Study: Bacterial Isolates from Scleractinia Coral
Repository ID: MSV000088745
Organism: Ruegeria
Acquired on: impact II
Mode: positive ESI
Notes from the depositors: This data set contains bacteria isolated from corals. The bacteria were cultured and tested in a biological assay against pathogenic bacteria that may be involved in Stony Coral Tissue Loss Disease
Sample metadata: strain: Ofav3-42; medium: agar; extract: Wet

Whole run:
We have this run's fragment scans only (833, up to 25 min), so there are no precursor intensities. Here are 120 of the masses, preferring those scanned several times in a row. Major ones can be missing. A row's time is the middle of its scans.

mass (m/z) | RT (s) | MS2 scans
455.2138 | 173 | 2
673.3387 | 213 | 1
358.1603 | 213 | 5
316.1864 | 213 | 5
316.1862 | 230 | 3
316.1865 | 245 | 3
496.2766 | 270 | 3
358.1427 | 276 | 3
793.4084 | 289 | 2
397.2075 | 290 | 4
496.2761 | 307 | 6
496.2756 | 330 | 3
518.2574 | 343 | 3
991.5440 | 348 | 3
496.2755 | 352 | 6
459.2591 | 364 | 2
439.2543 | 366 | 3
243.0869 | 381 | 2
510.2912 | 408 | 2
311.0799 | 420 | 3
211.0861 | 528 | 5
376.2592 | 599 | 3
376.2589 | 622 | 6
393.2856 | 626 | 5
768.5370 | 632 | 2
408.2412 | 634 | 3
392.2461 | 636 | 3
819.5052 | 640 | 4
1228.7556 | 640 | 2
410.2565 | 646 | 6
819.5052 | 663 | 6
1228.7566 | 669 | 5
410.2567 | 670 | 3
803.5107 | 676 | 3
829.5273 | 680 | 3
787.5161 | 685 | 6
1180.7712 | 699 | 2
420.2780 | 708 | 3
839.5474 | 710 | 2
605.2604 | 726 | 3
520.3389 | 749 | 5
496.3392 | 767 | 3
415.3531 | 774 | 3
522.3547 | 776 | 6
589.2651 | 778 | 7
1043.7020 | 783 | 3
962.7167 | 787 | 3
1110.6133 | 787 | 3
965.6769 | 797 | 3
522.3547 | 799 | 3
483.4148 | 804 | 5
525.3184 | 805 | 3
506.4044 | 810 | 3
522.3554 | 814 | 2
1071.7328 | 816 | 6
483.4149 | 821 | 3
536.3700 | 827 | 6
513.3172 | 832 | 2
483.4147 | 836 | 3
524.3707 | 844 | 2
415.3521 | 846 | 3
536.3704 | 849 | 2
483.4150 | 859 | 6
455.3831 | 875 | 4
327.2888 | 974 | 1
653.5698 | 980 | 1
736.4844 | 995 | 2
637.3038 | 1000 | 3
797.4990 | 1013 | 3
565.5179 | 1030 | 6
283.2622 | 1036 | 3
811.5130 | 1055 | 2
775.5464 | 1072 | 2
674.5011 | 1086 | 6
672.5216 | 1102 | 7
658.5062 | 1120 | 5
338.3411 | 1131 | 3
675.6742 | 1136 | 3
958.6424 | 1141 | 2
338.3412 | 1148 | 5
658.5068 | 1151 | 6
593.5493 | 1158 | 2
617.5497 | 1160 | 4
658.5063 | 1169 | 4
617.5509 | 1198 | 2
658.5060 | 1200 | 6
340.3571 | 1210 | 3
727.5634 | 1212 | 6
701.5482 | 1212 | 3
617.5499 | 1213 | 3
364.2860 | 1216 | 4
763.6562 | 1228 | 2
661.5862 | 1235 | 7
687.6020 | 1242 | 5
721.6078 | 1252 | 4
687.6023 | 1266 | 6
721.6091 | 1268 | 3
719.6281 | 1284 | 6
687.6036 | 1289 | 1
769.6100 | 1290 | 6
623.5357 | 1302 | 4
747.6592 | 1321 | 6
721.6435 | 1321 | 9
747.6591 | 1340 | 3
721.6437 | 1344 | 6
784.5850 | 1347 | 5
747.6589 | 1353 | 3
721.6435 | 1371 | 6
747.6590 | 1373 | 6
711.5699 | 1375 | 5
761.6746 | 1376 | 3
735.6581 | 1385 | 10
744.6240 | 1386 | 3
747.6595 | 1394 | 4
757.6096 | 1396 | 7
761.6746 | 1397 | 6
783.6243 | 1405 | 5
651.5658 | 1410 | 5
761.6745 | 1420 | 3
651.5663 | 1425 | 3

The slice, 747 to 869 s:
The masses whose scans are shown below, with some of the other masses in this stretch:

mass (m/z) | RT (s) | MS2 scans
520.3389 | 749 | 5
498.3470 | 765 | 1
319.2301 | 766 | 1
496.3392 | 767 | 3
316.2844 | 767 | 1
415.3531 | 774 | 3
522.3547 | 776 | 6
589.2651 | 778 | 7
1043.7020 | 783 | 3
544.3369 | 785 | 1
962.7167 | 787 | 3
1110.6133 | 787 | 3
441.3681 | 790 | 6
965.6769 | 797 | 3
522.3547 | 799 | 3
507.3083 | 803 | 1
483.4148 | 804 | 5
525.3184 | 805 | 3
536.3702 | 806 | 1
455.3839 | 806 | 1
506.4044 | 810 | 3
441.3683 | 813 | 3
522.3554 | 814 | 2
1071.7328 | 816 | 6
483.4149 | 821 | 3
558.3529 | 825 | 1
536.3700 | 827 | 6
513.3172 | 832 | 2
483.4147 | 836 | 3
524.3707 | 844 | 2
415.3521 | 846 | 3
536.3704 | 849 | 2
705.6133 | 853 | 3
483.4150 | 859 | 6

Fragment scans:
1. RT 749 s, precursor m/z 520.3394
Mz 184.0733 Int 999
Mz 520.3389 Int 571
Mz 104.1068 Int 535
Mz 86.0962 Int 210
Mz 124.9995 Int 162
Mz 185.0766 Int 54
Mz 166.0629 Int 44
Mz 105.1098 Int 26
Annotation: lysophosphatidylcholine; LPC 18:2; C26H50NO7P; [M+H]+. The chain is known only by its carbons and double bonds.
Assigned peaks: 86.0962 = C5H12N+ | 104.1068 = C5H14NO+ | 124.9995 = C2H6O4P+ | 166.0629 = C5H13NO3P+ | 184.0733 = C5H15NO4P+ | 520.3389 = precursor

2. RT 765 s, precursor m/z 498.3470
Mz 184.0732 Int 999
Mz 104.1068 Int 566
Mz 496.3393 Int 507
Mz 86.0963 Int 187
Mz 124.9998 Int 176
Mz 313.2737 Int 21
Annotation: Composition C24H51NO7P+; not identified further. What was isolated is the M+2 isotope of that ion. Estimated probability 0.95.

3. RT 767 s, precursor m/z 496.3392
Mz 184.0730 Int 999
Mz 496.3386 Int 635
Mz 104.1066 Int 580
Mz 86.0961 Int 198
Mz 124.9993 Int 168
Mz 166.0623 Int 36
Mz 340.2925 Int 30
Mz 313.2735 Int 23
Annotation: LPC 16:0, C24H50NO7P, [M+H]+; lysophosphatidylcholine by its class-specific fragments.
Assigned peaks: 86.0961 = C5H12N+ | 104.1066 = C5H14NO+ | 124.9993 = C2H6O4P+ | 184.0730 = C5H15NO4P+ | 496.3386 = precursor

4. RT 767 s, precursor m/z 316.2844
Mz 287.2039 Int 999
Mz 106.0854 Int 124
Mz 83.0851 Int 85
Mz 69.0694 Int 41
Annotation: Composition C18H38NO3+; not identified further. Much of the strong signal is not assigned to this ion.

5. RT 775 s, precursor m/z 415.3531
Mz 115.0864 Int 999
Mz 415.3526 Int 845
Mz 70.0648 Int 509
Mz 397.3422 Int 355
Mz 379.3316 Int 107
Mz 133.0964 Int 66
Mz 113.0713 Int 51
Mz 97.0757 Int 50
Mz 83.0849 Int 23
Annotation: Ion C23H47N2O4+, likely [M+H]+ of C23H46N2O4; structure open. Estimated probability 0.99.
Candidates for C23H46N2O4 [M+H]+, with the chance of each: 3-hydroxyoctadecanoyl ornithine, CCCCCCCCCCCCCCCC(O)CC(=O)NC(CCCN)C(=O)O (0.26) | CCCCCCC(O)CCCCCCCCCCC(=O)NC(CCCN)C(=O)O (in silico) (0.06) | not listed (0.68)
Assigned peaks: 70.0648 = C4H8N+ | 97.0757 = C5H9N2+ | 113.0713 = C5H9N2O+ | 115.0864 = C5H11N2O+ | 133.0964 = C5H13N2O2+ | 379.3316 = C23H43N2O2+ loss of 2 H2O | 397.3422 = C23H45N2O3+ loss of H2O | 415.3526 = precursor

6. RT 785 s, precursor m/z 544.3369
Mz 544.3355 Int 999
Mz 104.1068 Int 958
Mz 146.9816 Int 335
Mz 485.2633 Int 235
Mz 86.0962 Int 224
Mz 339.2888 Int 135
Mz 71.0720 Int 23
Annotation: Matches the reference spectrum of LPC 18:1: C26H52NO7P, ion [M+Na]+.
Assigned peaks: 86.0962 = C5H12N+ | 104.1068 = C5H14NO+ | 146.9816 = C2H5NaO4P+ | 485.2633 = C23H43NaO7P+ loss of C3H9N | 544.3355 = precursor

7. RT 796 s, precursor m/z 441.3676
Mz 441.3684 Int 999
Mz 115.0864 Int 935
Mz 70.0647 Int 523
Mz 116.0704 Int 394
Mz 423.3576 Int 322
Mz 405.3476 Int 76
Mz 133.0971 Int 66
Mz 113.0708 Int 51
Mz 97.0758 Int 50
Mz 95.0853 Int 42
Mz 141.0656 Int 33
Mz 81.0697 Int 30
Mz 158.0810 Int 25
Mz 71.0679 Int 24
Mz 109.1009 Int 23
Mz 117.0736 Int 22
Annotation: Level 3: related to FA 17:1 amide of ornithine, with +C3H6O (+58.0419 Da). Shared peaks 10, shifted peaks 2. That gives C25H48N2O4 ([M+H]+). Treat the relationship as a lead only.
Assigned peaks: 70.0647 = C4H8N+ | 81.0697 = C6H9+ | 95.0853 = C7H11+ | 97.0758 = C5H9N2+ | 109.1009 = C8H13+ | 115.0864 = C5H11N2O+ | 116.0704 = C5H10NO2+ | 133.0971 = C5H13N2O2+ | 405.3476 = C25H45N2O2+ loss of 2 H2O | 423.3576 = C25H47N2O3+ loss of H2O | 441.3684 = precursor

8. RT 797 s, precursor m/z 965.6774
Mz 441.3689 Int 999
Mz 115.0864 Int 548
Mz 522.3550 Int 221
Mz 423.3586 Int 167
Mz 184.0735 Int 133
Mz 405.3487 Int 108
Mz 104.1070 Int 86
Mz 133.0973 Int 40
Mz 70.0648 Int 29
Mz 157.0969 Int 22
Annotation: By mass alone: 115.0864 C5H11N2O+, 104.1070 C5H14NO+.

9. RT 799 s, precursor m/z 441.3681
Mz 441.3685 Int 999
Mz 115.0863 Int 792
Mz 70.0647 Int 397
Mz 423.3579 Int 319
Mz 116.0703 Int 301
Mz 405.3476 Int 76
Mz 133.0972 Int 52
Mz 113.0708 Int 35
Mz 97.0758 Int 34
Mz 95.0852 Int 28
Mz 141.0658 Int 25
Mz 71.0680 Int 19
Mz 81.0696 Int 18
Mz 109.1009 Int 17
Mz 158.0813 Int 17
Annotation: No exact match. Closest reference: FA 17:1 amide of ornithine ([M+H]+ 383.3268), shifted by +58.0419 (+C3H6O). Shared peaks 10, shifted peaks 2. So [M+H]+ of C25H48N2O4. Treat the relationship as a lead only.
Assigned peaks: 70.0647 = C4H8N+ | 81.0696 = C6H9+ | 95.0852 = C7H11+ | 97.0758 = C5H9N2+ | 109.1009 = C8H13+ | 115.0863 = C5H11N2O+ | 116.0703 = C5H10NO2+ | 133.0972 = C5H13N2O2+ | 405.3476 = C25H45N2O2+ loss of 2 H2O | 423.3579 = C25H47N2O3+ loss of H2O | 441.3685 = precursor

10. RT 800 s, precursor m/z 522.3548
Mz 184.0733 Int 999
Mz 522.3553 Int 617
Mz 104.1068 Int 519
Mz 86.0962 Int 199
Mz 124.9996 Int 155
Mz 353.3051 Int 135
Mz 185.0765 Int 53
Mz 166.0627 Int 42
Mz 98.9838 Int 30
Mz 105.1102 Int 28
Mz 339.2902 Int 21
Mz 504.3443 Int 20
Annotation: Fragments are those of a lysophosphatidylcholine. Mass fits LPC 18:1, C26H52NO7P, as [M+H]+.
Assigned peaks: 86.0962 = C5H12N+ | 104.1068 = C5H14NO+ | 124.9996 = C2H6O4P+ | 166.0627 = C5H13NO3P+ | 184.0733 = C5H15NO4P+ | 353.3051 = C22H41O3+ loss of C4H12NO4P | 522.3553 = precursor

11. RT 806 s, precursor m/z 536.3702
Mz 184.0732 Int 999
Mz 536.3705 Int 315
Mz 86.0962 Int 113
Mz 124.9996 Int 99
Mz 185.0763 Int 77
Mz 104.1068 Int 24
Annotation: lysophosphatidylcholine; LPC 19:1; C27H54NO7P; [M+H]+. Double-bond position and branching are not determined.
Assigned peaks: 86.0962 = C5H12N+ | 124.9996 = C2H6O4P+ | 184.0732 = C5H15NO4P+ | 536.3705 = precursor

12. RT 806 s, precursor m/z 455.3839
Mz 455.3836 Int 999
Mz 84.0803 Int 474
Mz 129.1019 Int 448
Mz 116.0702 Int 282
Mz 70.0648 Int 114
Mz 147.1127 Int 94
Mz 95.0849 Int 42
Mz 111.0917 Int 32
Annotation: Ion formula probably C26H51N2O4+. Estimated probability 0.74.
Assigned peaks: 70.0648 = C4H8N+ | 84.0803 = C5H10N+ | 95.0849 = C7H11+ | 111.0917 = C6H11N2+ | 116.0702 = C5H10NO2+ | 129.1019 = C6H13N2O+ | 147.1127 = C6H15N2O2+ | 455.3836 = precursor

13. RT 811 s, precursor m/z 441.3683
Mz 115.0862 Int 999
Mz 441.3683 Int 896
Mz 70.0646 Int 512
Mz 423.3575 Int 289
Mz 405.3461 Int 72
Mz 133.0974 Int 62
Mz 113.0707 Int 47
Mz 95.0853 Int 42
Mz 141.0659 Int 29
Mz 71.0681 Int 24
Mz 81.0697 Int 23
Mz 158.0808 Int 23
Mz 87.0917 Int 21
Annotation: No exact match. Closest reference: FA 17:1 amide of ornithine ([M+H]+ 383.3268), shifted by +58.0419 (+C3H6O). 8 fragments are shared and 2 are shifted. Ion C25H49N2O4+, neutral C25H48N2O4. Treat the relationship as a lead only.
Assigned peaks: 70.0646 = C4H8N+ | 81.0697 = C6H9+ | 87.0917 = C4H11N2+ | 95.0853 = C7H11+ | 115.0862 = C5H11N2O+ | 133.0974 = C5H13N2O2+ | 405.3461 = C25H45N2O2+ loss of 2 H2O | 423.3575 = C25H47N2O3+ loss of H2O | 441.3683 = precursor

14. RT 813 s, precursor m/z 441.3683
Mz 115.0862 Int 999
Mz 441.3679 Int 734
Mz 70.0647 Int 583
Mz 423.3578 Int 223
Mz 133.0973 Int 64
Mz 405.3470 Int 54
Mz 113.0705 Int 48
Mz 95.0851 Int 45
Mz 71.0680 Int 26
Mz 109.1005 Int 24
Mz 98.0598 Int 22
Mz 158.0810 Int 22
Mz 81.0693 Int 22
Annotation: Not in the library, but it fragments like FA 17:1 amide of ornithine offset by +58.0419 = +C3H6O. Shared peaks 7, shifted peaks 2. That gives C25H48N2O4 ([M+H]+). The link is tentative.
Assigned peaks: 70.0647 = C4H8N+ | 81.0693 = C6H9+ | 95.0851 = C7H11+ | 98.0598 = C5H8NO+ | 109.1005 = C8H13+ | 115.0862 = C5H11N2O+ | 133.0973 = C5H13N2O2+ | 405.3470 = C25H45N2O2+ loss of 2 H2O | 423.3578 = C25H47N2O3+ loss of H2O | 441.3679 = precursor

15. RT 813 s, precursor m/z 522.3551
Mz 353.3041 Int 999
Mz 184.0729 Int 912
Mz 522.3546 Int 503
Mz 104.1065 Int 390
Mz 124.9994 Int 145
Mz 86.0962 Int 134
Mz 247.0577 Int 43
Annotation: LPC 18:1, C26H52NO7P, [M+H]+; lysophosphatidylcholine by its class-specific fragments. Double-bond position and branching are not determined.
Assigned peaks: 86.0962 = C5H12N+ | 104.1065 = C5H14NO+ | 124.9994 = C2H6O4P+ | 184.0729 = C5H15NO4P+ | 353.3041 = C22H41O3+ loss of C4H12NO4P | 522.3546 = precursor

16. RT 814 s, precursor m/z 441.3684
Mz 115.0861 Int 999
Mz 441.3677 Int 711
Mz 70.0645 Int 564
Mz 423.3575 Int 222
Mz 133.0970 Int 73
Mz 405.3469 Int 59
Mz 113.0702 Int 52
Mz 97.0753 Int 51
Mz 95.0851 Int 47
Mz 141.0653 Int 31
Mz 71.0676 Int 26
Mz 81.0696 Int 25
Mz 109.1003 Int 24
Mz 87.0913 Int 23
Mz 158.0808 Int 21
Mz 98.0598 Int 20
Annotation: Level 3: related to FA 17:1 amide of ornithine, with +C3H6O (+58.0419 Da). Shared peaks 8, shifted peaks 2. That gives C25H48N2O4 ([M+H]+). The link is tentative.
Assigned peaks: 70.0645 = C4H8N+ | 81.0696 = C6H9+ | 87.0913 = C4H11N2+ | 95.0851 = C7H11+ | 97.0753 = C5H9N2+ | 98.0598 = C5H8NO+ | 109.1003 = C8H13+ | 115.0861 = C5H11N2O+ | 133.0970 = C5H13N2O2+ | 405.3469 = C25H45N2O2+ loss of 2 H2O | 423.3575 = C25H47N2O3+ loss of H2O | 441.3677 = precursor

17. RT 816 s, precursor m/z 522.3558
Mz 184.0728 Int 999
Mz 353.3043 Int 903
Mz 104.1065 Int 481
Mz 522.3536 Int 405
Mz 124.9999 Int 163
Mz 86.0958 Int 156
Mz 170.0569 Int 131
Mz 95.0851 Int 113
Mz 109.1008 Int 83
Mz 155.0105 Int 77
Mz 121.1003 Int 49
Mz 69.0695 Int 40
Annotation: [M+H]+ of LPC 18:1, C26H52NO7P (rule-based lipid annotation).
Assigned peaks: 69.0695 = C5H9+ | 86.0958 = C5H12N+ | 95.0851 = C7H11+ | 104.1065 = C5H14NO+ | 109.1008 = C8H13+ | 121.1003 = C9H13+ | 124.9999 = C2H6O4P+ | 155.0105 = C3H8O5P+ | 170.0569 = C4H13NO4P+ | 184.0728 = C5H15NO4P+ | 353.3043 = C22H41O3+ loss of C4H12NO4P | 522.3536 = precursor

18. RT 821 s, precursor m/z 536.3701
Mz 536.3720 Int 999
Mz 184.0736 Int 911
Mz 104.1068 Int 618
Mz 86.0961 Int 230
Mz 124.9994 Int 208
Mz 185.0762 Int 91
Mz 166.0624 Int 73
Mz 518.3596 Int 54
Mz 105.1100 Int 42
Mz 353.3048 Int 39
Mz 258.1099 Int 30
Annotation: Fragments are those of a lysophosphatidylcholine. Mass fits LPC 19:1, C27H54NO7P, as [M+H]+.
Assigned peaks: 86.0961 = C5H12N+ | 104.1068 = C5H14NO+ | 124.9994 = C2H6O4P+ | 166.0624 = C5H13NO3P+ | 184.0736 = C5H15NO4P+ | 353.3048 = C22H41O3+ loss of C5H14NO4P | 518.3596 = C27H53NO6P+ loss of H2O | 536.3720 = precursor

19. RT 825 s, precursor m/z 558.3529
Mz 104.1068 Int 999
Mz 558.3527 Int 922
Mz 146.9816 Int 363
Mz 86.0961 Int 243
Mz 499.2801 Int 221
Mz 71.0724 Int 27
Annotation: Appears at about the same time as scan 18, and the two masses fit one molecule, C27H54NO7P, as [M+H]+ there and [M+Na]+ here. Tentatively the lipid LPC 19:1 (C27H54NO7P, [M+Na]+). Estimated probability 0.51.
Assigned peaks: 86.0961 = C5H12N+ | 104.1068 = C5H14NO+ | 146.9816 = C2H5NaO4P+ | 499.2801 = C24H45NaO7P+ loss of C3H9N | 558.3527 = precursor

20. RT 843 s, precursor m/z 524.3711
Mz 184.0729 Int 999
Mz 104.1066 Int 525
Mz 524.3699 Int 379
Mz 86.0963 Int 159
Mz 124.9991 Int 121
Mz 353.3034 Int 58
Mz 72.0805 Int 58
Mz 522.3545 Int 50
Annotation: Fragments are those of a lysophosphatidylcholine. Mass fits LPC 18:0, C26H54NO7P, as [M+H]+. Branching and the place of the chain on the backbone are not determined.
Assigned peaks: 72.0805 = C4H10N+ | 86.0963 = C5H12N+ | 104.1066 = C5H14NO+ | 124.9991 = C2H6O4P+ | 184.0729 = C5H15NO4P+ | 353.3034 = C22H41O3+ | 524.3699 = precursor

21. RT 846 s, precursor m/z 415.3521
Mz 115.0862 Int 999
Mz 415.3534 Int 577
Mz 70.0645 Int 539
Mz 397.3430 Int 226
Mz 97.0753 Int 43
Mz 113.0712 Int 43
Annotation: Ion C23H47N2O4+, likely [M+H]+ of C23H46N2O4; structure open. Estimated probability 0.99. Likely class: Carboxylic acids and derivatives.
Candidates for C23H46N2O4 [M+H]+, with the chance of each: 3-hydroxyoctadecanoyl ornithine, CCCCCCCCCCCCCCCC(O)CC(=O)NC(CCCN)C(=O)O (0.26) | CCCCCCC(O)CCCCCCCCCCC(=O)NC(CCCN)C(=O)O (in silico) (0.06) | not listed (0.68)
Assigned peaks: 70.0645 = C4H8N+ | 97.0753 = C5H9N2+ | 113.0712 = C5H9N2O+ | 115.0862 = C5H11N2O+ | 397.3430 = C23H45N2O3+ loss of H2O | 415.3534 = precursor

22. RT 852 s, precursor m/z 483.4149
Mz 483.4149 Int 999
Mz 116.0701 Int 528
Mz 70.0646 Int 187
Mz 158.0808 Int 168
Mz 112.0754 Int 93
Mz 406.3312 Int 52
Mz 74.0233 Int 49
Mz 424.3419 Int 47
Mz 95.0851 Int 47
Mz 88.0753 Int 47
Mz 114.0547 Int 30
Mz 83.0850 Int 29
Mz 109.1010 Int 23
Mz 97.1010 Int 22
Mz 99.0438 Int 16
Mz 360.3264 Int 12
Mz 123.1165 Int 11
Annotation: Ion formula probably C28H55N2O4+. Estimated probability 0.70. Likely class: Carboxylic acids and derivatives.
Assigned peaks: 70.0646 = C4H8N+ | 74.0233 = C2H4NO2+ | 83.0850 = C6H11+ | 88.0753 = C4H10NO+ | 95.0851 = C7H11+ | 97.1010 = C7H13+ | 109.1010 = C8H13+ | 112.0754 = C6H10NO+ | 114.0547 = C5H8NO2+ | 116.0701 = C5H10NO2+ | 158.0808 = C7H12NO3+ | 406.3312 = C25H44NO3+ | 424.3419 = C25H46NO4+ loss of C3H9N | 483.4149 = precursor

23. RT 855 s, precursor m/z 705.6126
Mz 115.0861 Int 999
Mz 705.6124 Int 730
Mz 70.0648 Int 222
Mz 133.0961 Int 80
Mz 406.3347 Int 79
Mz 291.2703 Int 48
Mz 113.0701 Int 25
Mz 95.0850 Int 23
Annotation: Ion C43H81N2O5+, likely [M+H]+ of C43H80N2O5; structure open. Estimated probability 0.99.
Candidates for C43H80N2O5 [M+H]+, with the chance of each: CCCCCCCCC=CCCCCCCCC(=O)OC(C=CCCCCCCCC)CCCCCCCCC(=O)NC(CCCN)C(=O)O (0.17) | CCCCCCCCC=CCCCCCCCC(=O)OC(CCCCCCCC=CCCCCCCCC)CC(=O)NC(CCCN)C(=O)O (in silico) (0.08) | CCCCCCC=CCC=CCCCCCCCCCC(=O)OC(CCCCCCCC)CCCCCCCC(=O)NC(CCCN)C(=O)O (0.04) | not listed (0.71)
Assigned peaks: 70.0648 = C4H8N+ | 115.0861 = C5H11N2O+ | 133.0961 = C5H13N2O2+ | 705.6124 = precursor

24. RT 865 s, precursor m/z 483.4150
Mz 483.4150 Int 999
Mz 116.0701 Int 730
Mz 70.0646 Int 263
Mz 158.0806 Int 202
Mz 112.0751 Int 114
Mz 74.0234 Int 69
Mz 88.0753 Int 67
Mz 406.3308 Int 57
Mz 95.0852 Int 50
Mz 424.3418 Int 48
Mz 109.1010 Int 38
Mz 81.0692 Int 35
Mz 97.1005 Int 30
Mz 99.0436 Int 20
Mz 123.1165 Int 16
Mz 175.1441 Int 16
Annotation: Ion formula probably C28H55N2O4+. This scan alone may not settle the call. Estimated probability 0.69.
Assigned peaks: 70.0646 = C4H8N+ | 74.0234 = C2H4NO2+ | 81.0692 = C6H9+ | 88.0753 = C4H10NO+ | 95.0852 = C7H11+ | 97.1005 = C7H13+ | 109.1010 = C8H13+ | 112.0751 = C6H10NO+ | 116.0701 = C5H10NO2+ | 158.0806 = C7H12NO3+ | 406.3308 = C25H44NO3+ | 424.3418 = C25H46NO4+ loss of C3H9N | 483.4150 = precursor

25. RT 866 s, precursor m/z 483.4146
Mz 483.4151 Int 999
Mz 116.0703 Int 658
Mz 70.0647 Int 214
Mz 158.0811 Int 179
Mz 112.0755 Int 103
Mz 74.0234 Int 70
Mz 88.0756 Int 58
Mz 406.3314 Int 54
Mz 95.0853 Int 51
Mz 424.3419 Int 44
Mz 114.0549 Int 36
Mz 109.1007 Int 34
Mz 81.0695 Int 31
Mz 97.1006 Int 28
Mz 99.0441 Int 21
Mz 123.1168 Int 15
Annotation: Ion formula probably C28H55N2O4+. This scan alone may not settle the call. Estimated probability 0.69.
Assigned peaks: 70.0647 = C4H8N+ | 74.0234 = C2H4NO2+ | 81.0695 = C6H9+ | 88.0756 = C4H10NO+ | 95.0853 = C7H11+ | 97.1006 = C7H13+ | 109.1007 = C8H13+ | 112.0755 = C6H10NO+ | 114.0549 = C5H8NO2+ | 116.0703 = C5H10NO2+ | 158.0811 = C7H12NO3+ | 406.3314 = C25H44NO3+ | 424.3419 = C25H46NO4+ loss of C3H9N | 483.4151 = precursor

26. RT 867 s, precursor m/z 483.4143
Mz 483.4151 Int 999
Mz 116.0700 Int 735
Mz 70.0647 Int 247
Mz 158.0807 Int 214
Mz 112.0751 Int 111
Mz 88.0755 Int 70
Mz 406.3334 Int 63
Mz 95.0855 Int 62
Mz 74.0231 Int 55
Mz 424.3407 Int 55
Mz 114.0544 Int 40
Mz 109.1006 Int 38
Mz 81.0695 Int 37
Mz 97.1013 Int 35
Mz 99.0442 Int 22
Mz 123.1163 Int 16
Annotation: Ion formula probably C28H55N2O4+. Estimated probability 0.70. Likely class: Carboxylic acids and derivatives.
Assigned peaks: 70.0647 = C4H8N+ | 74.0231 = C2H4NO2+ | 81.0695 = C6H9+ | 88.0755 = C4H10NO+ | 95.0855 = C7H11+ | 97.1013 = C7H13+ | 109.1006 = C8H13+ | 112.0751 = C6H10NO+ | 114.0544 = C5H8NO2+ | 116.0700 = C5H10NO2+ | 158.0807 = C7H12NO3+ | 406.3334 = C25H44NO3+ | 424.3407 = C25H46NO4+ loss of C3H9N | 483.4151 = precursor

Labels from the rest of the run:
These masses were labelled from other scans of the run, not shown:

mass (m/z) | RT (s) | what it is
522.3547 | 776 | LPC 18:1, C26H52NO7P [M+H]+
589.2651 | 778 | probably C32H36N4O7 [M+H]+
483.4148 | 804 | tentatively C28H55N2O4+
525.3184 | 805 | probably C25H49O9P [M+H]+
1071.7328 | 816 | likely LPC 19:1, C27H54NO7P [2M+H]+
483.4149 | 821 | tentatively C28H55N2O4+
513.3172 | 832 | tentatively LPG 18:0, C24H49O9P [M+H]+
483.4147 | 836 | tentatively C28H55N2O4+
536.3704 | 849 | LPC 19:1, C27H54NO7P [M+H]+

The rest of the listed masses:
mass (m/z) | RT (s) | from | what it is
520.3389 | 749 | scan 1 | LPC 18:2, C26H50NO7P [M+H]+
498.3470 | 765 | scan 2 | perhaps an isotope peak of C24H51NO7P+
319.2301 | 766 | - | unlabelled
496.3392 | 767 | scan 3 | LPC 16:0, C24H50NO7P [M+H]+
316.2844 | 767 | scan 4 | probably C18H38NO3+ (the spectrum may be mixed)
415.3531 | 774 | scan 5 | probably C23H46N2O4 [M+H]+
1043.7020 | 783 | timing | probably [2M+H]+ of the molecule that gives 544.3369 (putatively LPC 18:1)
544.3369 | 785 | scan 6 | putatively LPC 18:1, C26H52NO7P [M+Na]+
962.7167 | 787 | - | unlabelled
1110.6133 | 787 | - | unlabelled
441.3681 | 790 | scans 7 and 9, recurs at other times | probably C25H48N2O4 [M+H]+ (perhaps background, or a peak's tail)
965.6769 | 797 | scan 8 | unlabelled
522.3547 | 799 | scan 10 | LPC 18:1, C26H52NO7P [M+H]+
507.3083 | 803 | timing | probably [M+H-H2O]+ of the molecule that gives 525.3184 (C25H49O9P)
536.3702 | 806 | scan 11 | LPC 19:1, C27H54NO7P [M+H]+
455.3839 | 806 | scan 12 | tentatively C26H51N2O4+
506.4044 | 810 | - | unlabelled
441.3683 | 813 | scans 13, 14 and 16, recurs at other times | probably C25H48N2O4 [M+H]+ (perhaps background, or a peak's tail)
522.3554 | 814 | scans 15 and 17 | LPC 18:1, C26H52NO7P [M+H]+
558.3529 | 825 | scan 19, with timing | probably [M+Na]+ of the molecule that gives 536.3700 (LPC 19:1)
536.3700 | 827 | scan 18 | LPC 19:1, C27H54NO7P [M+H]+
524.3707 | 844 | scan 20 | LPC 18:0, C26H54NO7P [M+H]+
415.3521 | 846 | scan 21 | probably C23H46N2O4 [M+H]+
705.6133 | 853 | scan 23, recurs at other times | probably C43H80N2O5 [M+H]+ (perhaps background, or a peak's tail)
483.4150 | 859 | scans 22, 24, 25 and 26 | tentatively C28H55N2O4+

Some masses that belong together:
- At 785 s, 2 masses probably come from one molecule, putatively LPC 18:1 (C26H52NO7P): 544.3369 [M+Na]+ and 1043.7020 [2M+H]+.
- At 805 s, 2 masses probably come from one molecule, C25H49O9P: 525.3184 [M+H]+ and 507.3083 [M+H-H2O]+.
- At 827 s, 2 masses probably come from one molecule, LPC 19:1 (C27H54NO7P): 536.3700 [M+H]+ and 558.3529 [M+Na]+.